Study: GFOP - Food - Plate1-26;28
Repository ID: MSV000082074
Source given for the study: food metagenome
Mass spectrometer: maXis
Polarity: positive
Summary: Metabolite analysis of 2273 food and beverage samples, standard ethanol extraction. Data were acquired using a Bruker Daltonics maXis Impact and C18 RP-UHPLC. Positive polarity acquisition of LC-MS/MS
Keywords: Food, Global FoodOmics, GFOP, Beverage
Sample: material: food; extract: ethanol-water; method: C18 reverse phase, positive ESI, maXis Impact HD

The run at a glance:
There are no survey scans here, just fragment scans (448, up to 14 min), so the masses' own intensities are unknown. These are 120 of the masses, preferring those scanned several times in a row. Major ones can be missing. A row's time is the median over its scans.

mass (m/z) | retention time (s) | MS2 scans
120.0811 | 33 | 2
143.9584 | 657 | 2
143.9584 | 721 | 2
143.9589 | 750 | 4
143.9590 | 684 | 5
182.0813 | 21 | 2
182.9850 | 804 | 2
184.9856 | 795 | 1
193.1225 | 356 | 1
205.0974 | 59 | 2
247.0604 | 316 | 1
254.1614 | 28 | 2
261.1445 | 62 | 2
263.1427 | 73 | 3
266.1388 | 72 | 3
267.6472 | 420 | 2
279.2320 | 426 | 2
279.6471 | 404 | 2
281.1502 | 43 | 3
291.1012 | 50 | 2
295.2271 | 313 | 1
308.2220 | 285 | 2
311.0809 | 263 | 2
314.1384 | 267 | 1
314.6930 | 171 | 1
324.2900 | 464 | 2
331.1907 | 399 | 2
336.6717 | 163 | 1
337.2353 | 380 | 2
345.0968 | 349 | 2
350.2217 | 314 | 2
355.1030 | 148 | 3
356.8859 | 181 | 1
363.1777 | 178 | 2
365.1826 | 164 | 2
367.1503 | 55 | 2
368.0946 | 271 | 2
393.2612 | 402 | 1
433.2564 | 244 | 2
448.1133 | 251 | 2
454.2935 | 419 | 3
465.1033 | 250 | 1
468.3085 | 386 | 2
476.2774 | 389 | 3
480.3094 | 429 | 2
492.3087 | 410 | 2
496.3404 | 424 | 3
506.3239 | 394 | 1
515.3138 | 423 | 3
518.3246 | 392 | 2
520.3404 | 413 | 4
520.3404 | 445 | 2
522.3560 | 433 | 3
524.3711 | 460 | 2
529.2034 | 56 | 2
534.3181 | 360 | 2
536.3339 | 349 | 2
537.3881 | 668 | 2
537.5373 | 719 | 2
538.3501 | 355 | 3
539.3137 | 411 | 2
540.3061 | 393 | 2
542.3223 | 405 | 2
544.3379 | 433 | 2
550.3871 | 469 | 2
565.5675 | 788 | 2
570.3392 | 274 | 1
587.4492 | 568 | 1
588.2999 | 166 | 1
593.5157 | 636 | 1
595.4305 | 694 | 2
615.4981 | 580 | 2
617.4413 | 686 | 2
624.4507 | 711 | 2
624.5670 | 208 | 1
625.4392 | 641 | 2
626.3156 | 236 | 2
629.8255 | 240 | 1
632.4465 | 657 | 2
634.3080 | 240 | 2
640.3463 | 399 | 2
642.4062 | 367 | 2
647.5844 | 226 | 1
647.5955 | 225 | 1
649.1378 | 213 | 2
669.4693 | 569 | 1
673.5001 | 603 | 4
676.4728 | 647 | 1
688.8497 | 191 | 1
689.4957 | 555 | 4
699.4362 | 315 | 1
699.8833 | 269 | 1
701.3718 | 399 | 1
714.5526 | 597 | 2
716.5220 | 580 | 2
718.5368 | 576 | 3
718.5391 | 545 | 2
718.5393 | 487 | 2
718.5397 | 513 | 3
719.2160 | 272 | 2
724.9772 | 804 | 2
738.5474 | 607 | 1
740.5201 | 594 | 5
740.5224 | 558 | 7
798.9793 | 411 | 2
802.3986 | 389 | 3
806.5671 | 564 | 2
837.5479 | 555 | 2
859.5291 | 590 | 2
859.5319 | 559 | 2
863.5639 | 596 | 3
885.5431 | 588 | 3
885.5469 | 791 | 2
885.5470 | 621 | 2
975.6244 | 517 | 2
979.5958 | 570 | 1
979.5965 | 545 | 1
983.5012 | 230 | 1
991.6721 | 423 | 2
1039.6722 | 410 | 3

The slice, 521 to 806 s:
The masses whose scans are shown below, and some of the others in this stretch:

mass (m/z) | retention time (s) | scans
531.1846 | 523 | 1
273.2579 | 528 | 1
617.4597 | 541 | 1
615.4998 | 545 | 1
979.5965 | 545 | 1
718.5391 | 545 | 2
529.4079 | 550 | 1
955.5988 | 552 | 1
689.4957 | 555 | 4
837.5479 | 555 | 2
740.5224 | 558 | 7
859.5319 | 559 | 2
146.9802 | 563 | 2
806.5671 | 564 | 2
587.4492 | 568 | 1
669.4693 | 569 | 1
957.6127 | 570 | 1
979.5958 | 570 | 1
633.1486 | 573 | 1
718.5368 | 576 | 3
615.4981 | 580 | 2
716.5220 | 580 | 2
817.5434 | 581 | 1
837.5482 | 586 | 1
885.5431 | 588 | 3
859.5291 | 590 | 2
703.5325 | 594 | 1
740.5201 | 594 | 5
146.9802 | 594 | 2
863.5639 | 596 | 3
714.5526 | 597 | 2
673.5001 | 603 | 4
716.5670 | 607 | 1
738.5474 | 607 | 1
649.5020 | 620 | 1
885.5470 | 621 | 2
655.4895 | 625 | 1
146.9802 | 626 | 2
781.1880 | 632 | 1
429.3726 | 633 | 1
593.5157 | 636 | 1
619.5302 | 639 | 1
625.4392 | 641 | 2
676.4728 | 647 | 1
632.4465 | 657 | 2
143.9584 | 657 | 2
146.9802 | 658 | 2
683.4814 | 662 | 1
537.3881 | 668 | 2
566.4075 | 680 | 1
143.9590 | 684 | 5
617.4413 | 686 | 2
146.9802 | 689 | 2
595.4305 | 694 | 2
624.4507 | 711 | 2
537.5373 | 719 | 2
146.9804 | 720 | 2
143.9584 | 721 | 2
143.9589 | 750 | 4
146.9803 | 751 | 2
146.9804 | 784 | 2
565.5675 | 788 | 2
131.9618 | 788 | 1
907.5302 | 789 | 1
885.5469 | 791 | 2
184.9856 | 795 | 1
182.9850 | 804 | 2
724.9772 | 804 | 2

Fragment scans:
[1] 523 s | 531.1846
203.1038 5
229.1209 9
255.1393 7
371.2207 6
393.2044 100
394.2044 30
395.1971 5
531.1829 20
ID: Formula: undetermined. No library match.

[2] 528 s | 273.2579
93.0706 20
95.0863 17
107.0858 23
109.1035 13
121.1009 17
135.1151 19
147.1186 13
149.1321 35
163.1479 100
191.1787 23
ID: Ion formula C20H33+; adduct and structure open. (p = 1.00).
Peak assignments: 93.0706 = C7H9+ loss of C13H24; 95.0863 = C7H11+ loss of C13H22; 107.0858 = C8H11+ loss of C12H22; 121.1009 = C9H13+ loss of C11H20; 149.1321 = C11H17+ loss of C9H16; 163.1479 = C12H19+ loss of C8H14

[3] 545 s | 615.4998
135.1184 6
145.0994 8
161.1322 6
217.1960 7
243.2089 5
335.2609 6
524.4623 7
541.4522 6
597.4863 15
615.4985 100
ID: Best ion formula, uncertain: C39H67O5+.

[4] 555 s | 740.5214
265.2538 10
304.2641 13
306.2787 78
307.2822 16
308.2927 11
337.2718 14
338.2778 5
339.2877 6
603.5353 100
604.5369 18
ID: [M+H]+ of C41H74NO8P; a weak lead is LNAPE 18:2/N-18:2, CCCCCC=CCC=CCCCCCCCC(=O)NCCOP(=O)(O)OCC(O)COC(=O)CCCCCCCC=CCC=CCCCCC or something close to it. (p = 0.54). Class: Glycerophospholipids.
Peak assignments: 265.2538 = C18H33O+; 304.2641 = C20H34NO+; 306.2787 = C20H36NO+; 603.5353 = C39H71O4+ loss of C2H4NO4P

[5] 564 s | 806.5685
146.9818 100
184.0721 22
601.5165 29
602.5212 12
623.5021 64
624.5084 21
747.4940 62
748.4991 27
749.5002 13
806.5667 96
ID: Best ion formula, uncertain: C44H82NNaO8P+. (p = 0.74).
Peak assignments: 146.9818 = C2H5NaO4P+; 601.5165 = C37H70NaO4+; 747.4940 = C41H73NaO8P+ loss of C3H9N; 806.5667 = C44H82NNaO8P+ precursor

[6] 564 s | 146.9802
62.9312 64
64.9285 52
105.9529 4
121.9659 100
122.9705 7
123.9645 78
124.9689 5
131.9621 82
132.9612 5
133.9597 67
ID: Likely inorganic or metal-containing ion. (p = 0.80)

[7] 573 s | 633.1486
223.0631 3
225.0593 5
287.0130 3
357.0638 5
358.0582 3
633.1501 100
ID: Likely siloxane background ion. This scan alone may not settle the call. (p = 0.92)

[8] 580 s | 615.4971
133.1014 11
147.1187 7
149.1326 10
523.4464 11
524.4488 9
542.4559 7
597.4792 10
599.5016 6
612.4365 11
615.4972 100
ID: Ion formula C39H67O5+; adduct and structure open. This scan alone may not settle the call.

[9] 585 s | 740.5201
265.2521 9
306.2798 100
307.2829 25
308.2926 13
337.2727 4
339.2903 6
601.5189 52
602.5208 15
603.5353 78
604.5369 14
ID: [M+H]+ of C41H74NO8P; a weak lead is LNAPE 18:2/N-18:2, CCCCCC=CCC=CCCCCCCCC(=O)NCCOP(=O)(O)OCC(O)COC(=O)CCCCCCCC=CCC=CCCCCC or something close to it. (p = 0.54).
Peak assignments: 265.2521 = C18H33O+; 306.2798 = C20H36NO+; 339.2903 = C21H39O3+; 601.5189 = C39H69O4+ loss of C2H6NO4P; 603.5353 = C39H71O4+ loss of C2H4NO4P

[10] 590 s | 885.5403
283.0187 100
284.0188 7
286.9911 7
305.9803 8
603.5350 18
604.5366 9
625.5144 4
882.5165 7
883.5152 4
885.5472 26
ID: Best ion formula, uncertain: C45H81NaO13P+. The selected precursor is its M+2 isotope peak. (p = 0.52)

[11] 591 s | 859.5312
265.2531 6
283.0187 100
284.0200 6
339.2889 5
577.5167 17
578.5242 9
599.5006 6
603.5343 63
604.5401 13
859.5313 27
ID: Best ion formula, uncertain: C43H81NaO13P+. (p = 0.54).
Peak assignments: 265.2531 = C18H33O+; 283.0187 = C6H13NaO9P+; 339.2889 = C21H39O3+; 577.5167 = C35H70NaO4+; 599.5006 = C37H68NaO4+; 859.5313 = C43H81NaO13P+ precursor

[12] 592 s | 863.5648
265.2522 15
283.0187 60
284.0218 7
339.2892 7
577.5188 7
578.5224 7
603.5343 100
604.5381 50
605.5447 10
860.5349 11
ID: C45H84O13P+; most likely C45H83O13P as [M+H]+. No structure assigned. (p = 0.81).
Peak assignments: 265.2522 = C18H33O+; 339.2892 = C21H39O3+; 577.5188 = C37H69O4+; 603.5343 = C39H71O4+

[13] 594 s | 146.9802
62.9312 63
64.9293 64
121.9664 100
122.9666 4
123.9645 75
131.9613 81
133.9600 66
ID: Likely inorganic or metal-containing ion. (p = 0.80)

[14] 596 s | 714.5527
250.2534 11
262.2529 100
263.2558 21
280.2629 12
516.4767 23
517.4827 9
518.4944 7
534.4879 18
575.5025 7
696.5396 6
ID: A weak lead: HexCer 34:2;O3, C40H75NO9, [M+H]+. (p = 0.53).
Peak assignments: 250.2534 = C17H32N+; 262.2529 = C18H32N+; 516.4767 = C34H62NO2+ loss of C6H14O7; 518.4944 = C34H64NO2+ loss of C6H12O7; 534.4879 = C34H64NO3+ loss of C6H12O6; 575.5025 = C37H67O4+ loss of C3H9NO5

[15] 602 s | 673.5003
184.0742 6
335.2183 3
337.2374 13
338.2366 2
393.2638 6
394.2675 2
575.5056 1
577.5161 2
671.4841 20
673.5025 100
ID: Best ion formula, uncertain: C39H70NaO7+. (p = 0.78).
Peak assignments: 337.2374 = C20H33O4+; 393.2638 = C23H37O5+; 575.5056 = C37H67O4+ loss of C2H3NaO3; 673.5025 = C39H70NaO7+ precursor

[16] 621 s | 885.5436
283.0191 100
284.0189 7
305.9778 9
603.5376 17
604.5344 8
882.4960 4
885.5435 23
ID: C45H83NaO13P+; most likely C45H83O13P as [M+Na]+. No structure assigned. (p = 0.95).
Peak assignments: 283.0191 = C6H13NaO9P+; 603.5376 = C39H71O4+; 885.5435 = C45H83NaO13P+ precursor

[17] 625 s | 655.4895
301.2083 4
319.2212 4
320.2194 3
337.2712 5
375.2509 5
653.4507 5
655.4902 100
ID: C39H68NaO6+; most likely C39H68O6 as [M+Na]+. No structure assigned. This scan alone may not settle the call. (p = 0.81).
Peak assignments: 337.2712 = C19H38NaO3+; 375.2509 = C21H36NaO4+; 655.4902 = C39H68NaO6+ precursor

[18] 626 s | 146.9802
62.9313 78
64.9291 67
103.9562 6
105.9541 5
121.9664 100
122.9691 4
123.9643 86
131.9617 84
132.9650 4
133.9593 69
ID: Likely inorganic or metal-containing ion. (p = 0.80)

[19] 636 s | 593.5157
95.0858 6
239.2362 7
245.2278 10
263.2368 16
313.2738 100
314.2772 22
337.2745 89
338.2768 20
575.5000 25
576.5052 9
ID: Best ion formula, uncertain: C37H69O5+.
Peak assignments: 95.0858 = C7H11+; 245.2278 = C18H29+; 263.2368 = C18H31O+; 313.2738 = C19H37O3+; 337.2745 = C21H37O3+

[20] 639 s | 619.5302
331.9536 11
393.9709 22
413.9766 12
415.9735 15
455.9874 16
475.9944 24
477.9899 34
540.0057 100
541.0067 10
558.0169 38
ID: Best ion formula, uncertain: C39H71O5+. Much of the strong signal is not assigned to this ion.

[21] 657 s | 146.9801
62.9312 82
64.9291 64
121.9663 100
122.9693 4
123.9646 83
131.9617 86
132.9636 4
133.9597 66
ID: Likely inorganic or metal-containing ion. (p = 0.80)

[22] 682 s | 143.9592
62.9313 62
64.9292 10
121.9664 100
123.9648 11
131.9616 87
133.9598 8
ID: Likely inorganic or metal-containing ion. (p = 0.80)

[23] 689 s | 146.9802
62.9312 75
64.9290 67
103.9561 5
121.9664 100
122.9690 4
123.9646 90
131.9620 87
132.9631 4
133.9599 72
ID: Likely inorganic or metal-containing ion. (p = 0.80)

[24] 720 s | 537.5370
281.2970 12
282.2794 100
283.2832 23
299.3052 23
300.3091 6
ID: [M+H]+ of C34H68N2O2; a weak lead is N-[2-(hexadecanoylamino)ethyl]hexadecanamide, CCCCCCCCCCCCCCCC(=O)NCCNC(=O)CCCCCCCCCCCCCCC or something close to it. (p = 0.68). Class: Fatty Acyls.
Peak assignments: 282.2794 = C18H36NO+

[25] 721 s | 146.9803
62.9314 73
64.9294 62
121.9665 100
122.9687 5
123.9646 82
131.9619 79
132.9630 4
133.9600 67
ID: Likely inorganic or metal-containing ion. (p = 0.80)

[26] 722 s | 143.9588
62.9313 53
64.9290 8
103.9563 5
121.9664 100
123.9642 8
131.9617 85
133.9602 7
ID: Likely inorganic or metal-containing ion. (p = 0.80)

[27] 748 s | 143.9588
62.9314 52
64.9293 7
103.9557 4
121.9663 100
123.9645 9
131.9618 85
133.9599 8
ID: Likely inorganic or metal-containing ion. (p = 0.80)

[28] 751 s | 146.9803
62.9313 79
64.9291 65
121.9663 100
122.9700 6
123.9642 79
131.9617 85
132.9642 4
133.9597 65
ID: Likely inorganic or metal-containing ion. (p = 0.80)

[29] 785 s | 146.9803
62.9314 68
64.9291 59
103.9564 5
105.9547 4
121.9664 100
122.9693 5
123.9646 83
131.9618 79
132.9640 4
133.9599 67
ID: Likely inorganic or metal-containing ion. (p = 0.80)

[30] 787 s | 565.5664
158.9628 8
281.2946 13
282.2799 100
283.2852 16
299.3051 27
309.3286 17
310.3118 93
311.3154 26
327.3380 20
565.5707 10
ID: [M+H]+ of C36H72N2O2; a weak lead is N-[2-(hexadecanoylamino)ethyl]octadecanamide, CCCCCCCCCCCCCCCCCC(=O)NCCNC(=O)CCCCCCCCCCCCCCC or something close to it. (p = 0.64).
Peak assignments: 282.2799 = C18H36NO+; 310.3118 = C20H40NO+; 327.3380 = C20H43N2O+; 565.5707 = C36H73N2O2+ precursor

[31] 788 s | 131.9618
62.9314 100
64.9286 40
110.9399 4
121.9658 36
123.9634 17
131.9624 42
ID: Likely inorganic or metal-containing ion. (p = 0.80)

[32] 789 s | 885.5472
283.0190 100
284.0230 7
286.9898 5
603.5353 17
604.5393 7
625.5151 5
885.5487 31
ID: C45H83NaO13P+; most likely C45H83O13P as [M+Na]+. No structure assigned. (p = 0.96).
Peak assignments: 283.0190 = C6H13NaO9P+; 885.5487 = C45H83NaO13P+ precursor

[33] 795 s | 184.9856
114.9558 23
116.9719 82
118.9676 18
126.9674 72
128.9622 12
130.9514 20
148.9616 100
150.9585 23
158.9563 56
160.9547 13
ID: Likely inorganic or metal-containing ion. (p = 0.80)

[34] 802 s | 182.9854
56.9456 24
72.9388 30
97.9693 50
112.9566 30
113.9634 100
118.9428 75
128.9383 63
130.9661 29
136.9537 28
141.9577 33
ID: Likely inorganic or metal-containing ion. (p = 0.80)

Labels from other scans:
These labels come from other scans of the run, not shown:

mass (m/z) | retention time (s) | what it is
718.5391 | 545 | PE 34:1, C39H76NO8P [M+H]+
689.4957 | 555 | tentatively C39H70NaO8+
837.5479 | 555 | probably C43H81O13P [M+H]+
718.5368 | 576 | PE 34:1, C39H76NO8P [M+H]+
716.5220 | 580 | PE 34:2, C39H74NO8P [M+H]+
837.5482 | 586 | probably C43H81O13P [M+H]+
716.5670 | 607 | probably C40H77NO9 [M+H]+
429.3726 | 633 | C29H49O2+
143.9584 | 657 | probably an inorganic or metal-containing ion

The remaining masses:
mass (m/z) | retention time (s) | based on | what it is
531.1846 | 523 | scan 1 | unknown
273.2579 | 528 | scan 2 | C20H33+
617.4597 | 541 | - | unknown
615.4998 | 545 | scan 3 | tentatively C39H67O5+
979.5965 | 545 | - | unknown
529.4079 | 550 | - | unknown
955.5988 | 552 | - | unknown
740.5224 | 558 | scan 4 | tentatively LNAPE 18:2/N-18:2 or an isomer, C41H74NO8P [M+H]+
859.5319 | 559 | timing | probably [M+Na]+ of the molecule that gives 837.5479 (C43H81O13P)
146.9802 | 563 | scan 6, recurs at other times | probably an inorganic or metal-containing ion (perhaps background, or a peak's tail)
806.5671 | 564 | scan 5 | tentatively C44H82NNaO8P+
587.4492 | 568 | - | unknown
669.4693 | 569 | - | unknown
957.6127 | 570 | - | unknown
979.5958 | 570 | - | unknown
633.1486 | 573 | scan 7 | probably a siloxane background ion
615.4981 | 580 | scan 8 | probably C39H67O5+
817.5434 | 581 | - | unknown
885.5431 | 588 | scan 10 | perhaps an isotope peak of C45H81NaO13P+
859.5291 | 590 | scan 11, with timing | probably [M+Na]+ of the molecule that gives 837.5482 (C43H81O13P)
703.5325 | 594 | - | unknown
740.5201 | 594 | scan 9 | tentatively LNAPE 18:2/N-18:2 or an isomer, C41H74NO8P [M+H]+
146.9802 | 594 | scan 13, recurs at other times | probably an inorganic or metal-containing ion (perhaps background, or a peak's tail)
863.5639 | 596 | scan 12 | probably C45H83O13P [M+H]+
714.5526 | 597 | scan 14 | tentatively HexCer 34:2;O3, C40H75NO9 [M+H]+
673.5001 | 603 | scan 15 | tentatively C39H70NaO7+
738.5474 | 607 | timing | probably [M+Na]+ of the molecule that gives 716.5670 (C40H77NO9)
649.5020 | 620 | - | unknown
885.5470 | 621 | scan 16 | probably C45H83O13P [M+Na]+
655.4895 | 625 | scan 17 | probably C39H68O6 [M+Na]+
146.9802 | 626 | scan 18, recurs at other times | probably an inorganic or metal-containing ion (perhaps background, or a peak's tail)
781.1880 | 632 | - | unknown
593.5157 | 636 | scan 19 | tentatively C37H69O5+
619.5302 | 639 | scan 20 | tentatively C39H71O5+ (the spectrum may be mixed)
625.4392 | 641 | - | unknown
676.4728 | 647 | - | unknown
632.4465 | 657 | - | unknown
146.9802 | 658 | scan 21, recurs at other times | probably an inorganic or metal-containing ion (perhaps background, or a peak's tail)
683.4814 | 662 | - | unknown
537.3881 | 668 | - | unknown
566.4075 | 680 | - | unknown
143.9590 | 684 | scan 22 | probably an inorganic or metal-containing ion
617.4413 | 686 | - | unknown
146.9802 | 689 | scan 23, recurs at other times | probably an inorganic or metal-containing ion (perhaps background, or a peak's tail)
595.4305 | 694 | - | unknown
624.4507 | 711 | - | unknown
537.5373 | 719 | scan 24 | tentatively N-[2-(hexadecanoylamino)ethyl]hexadecanamide or an isomer, C34H68N2O2 [M+H]+, usually a lab contaminant
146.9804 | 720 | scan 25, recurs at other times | probably an inorganic or metal-containing ion (perhaps background, or a peak's tail)
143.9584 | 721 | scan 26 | probably an inorganic or metal-containing ion
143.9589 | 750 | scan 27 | probably an inorganic or metal-containing ion
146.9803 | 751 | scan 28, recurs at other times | probably an inorganic or metal-containing ion (perhaps background, or a peak's tail)
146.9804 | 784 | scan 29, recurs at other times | probably an inorganic or metal-containing ion (perhaps background, or a peak's tail)
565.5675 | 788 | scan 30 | tentatively N-[2-(hexadecanoylamino)ethyl]octadecanamide or an isomer, C36H72N2O2 [M+H]+, usually a lab contaminant
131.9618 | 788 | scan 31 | probably an inorganic or metal-containing ion
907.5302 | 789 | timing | probably [M+2Na-H]+ of the molecule that gives 885.5469 (C45H83O13P)
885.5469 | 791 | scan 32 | probably C45H83O13P [M+Na]+
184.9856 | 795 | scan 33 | probably an inorganic or metal-containing ion
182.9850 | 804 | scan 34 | probably an inorganic or metal-containing ion
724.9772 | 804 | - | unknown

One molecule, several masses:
- At 555 s, 2 masses probably come from one molecule, C43H81O13P: 837.5479 [M+H]+ and 859.5319 [M+Na]+.
- At 586 s, 2 masses probably come from one molecule, C43H81O13P: 837.5482 [M+H]+ and 859.5291 [M+Na]+.
- At 607 s, 2 masses probably come from one molecule, C40H77NO9: 716.5670 [M+H]+ and 738.5474 [M+Na]+.
- At 791 s, 2 masses probably come from one molecule, C45H83O13P: 885.5469 [M+Na]+ and 907.5302 [M+2Na-H]+.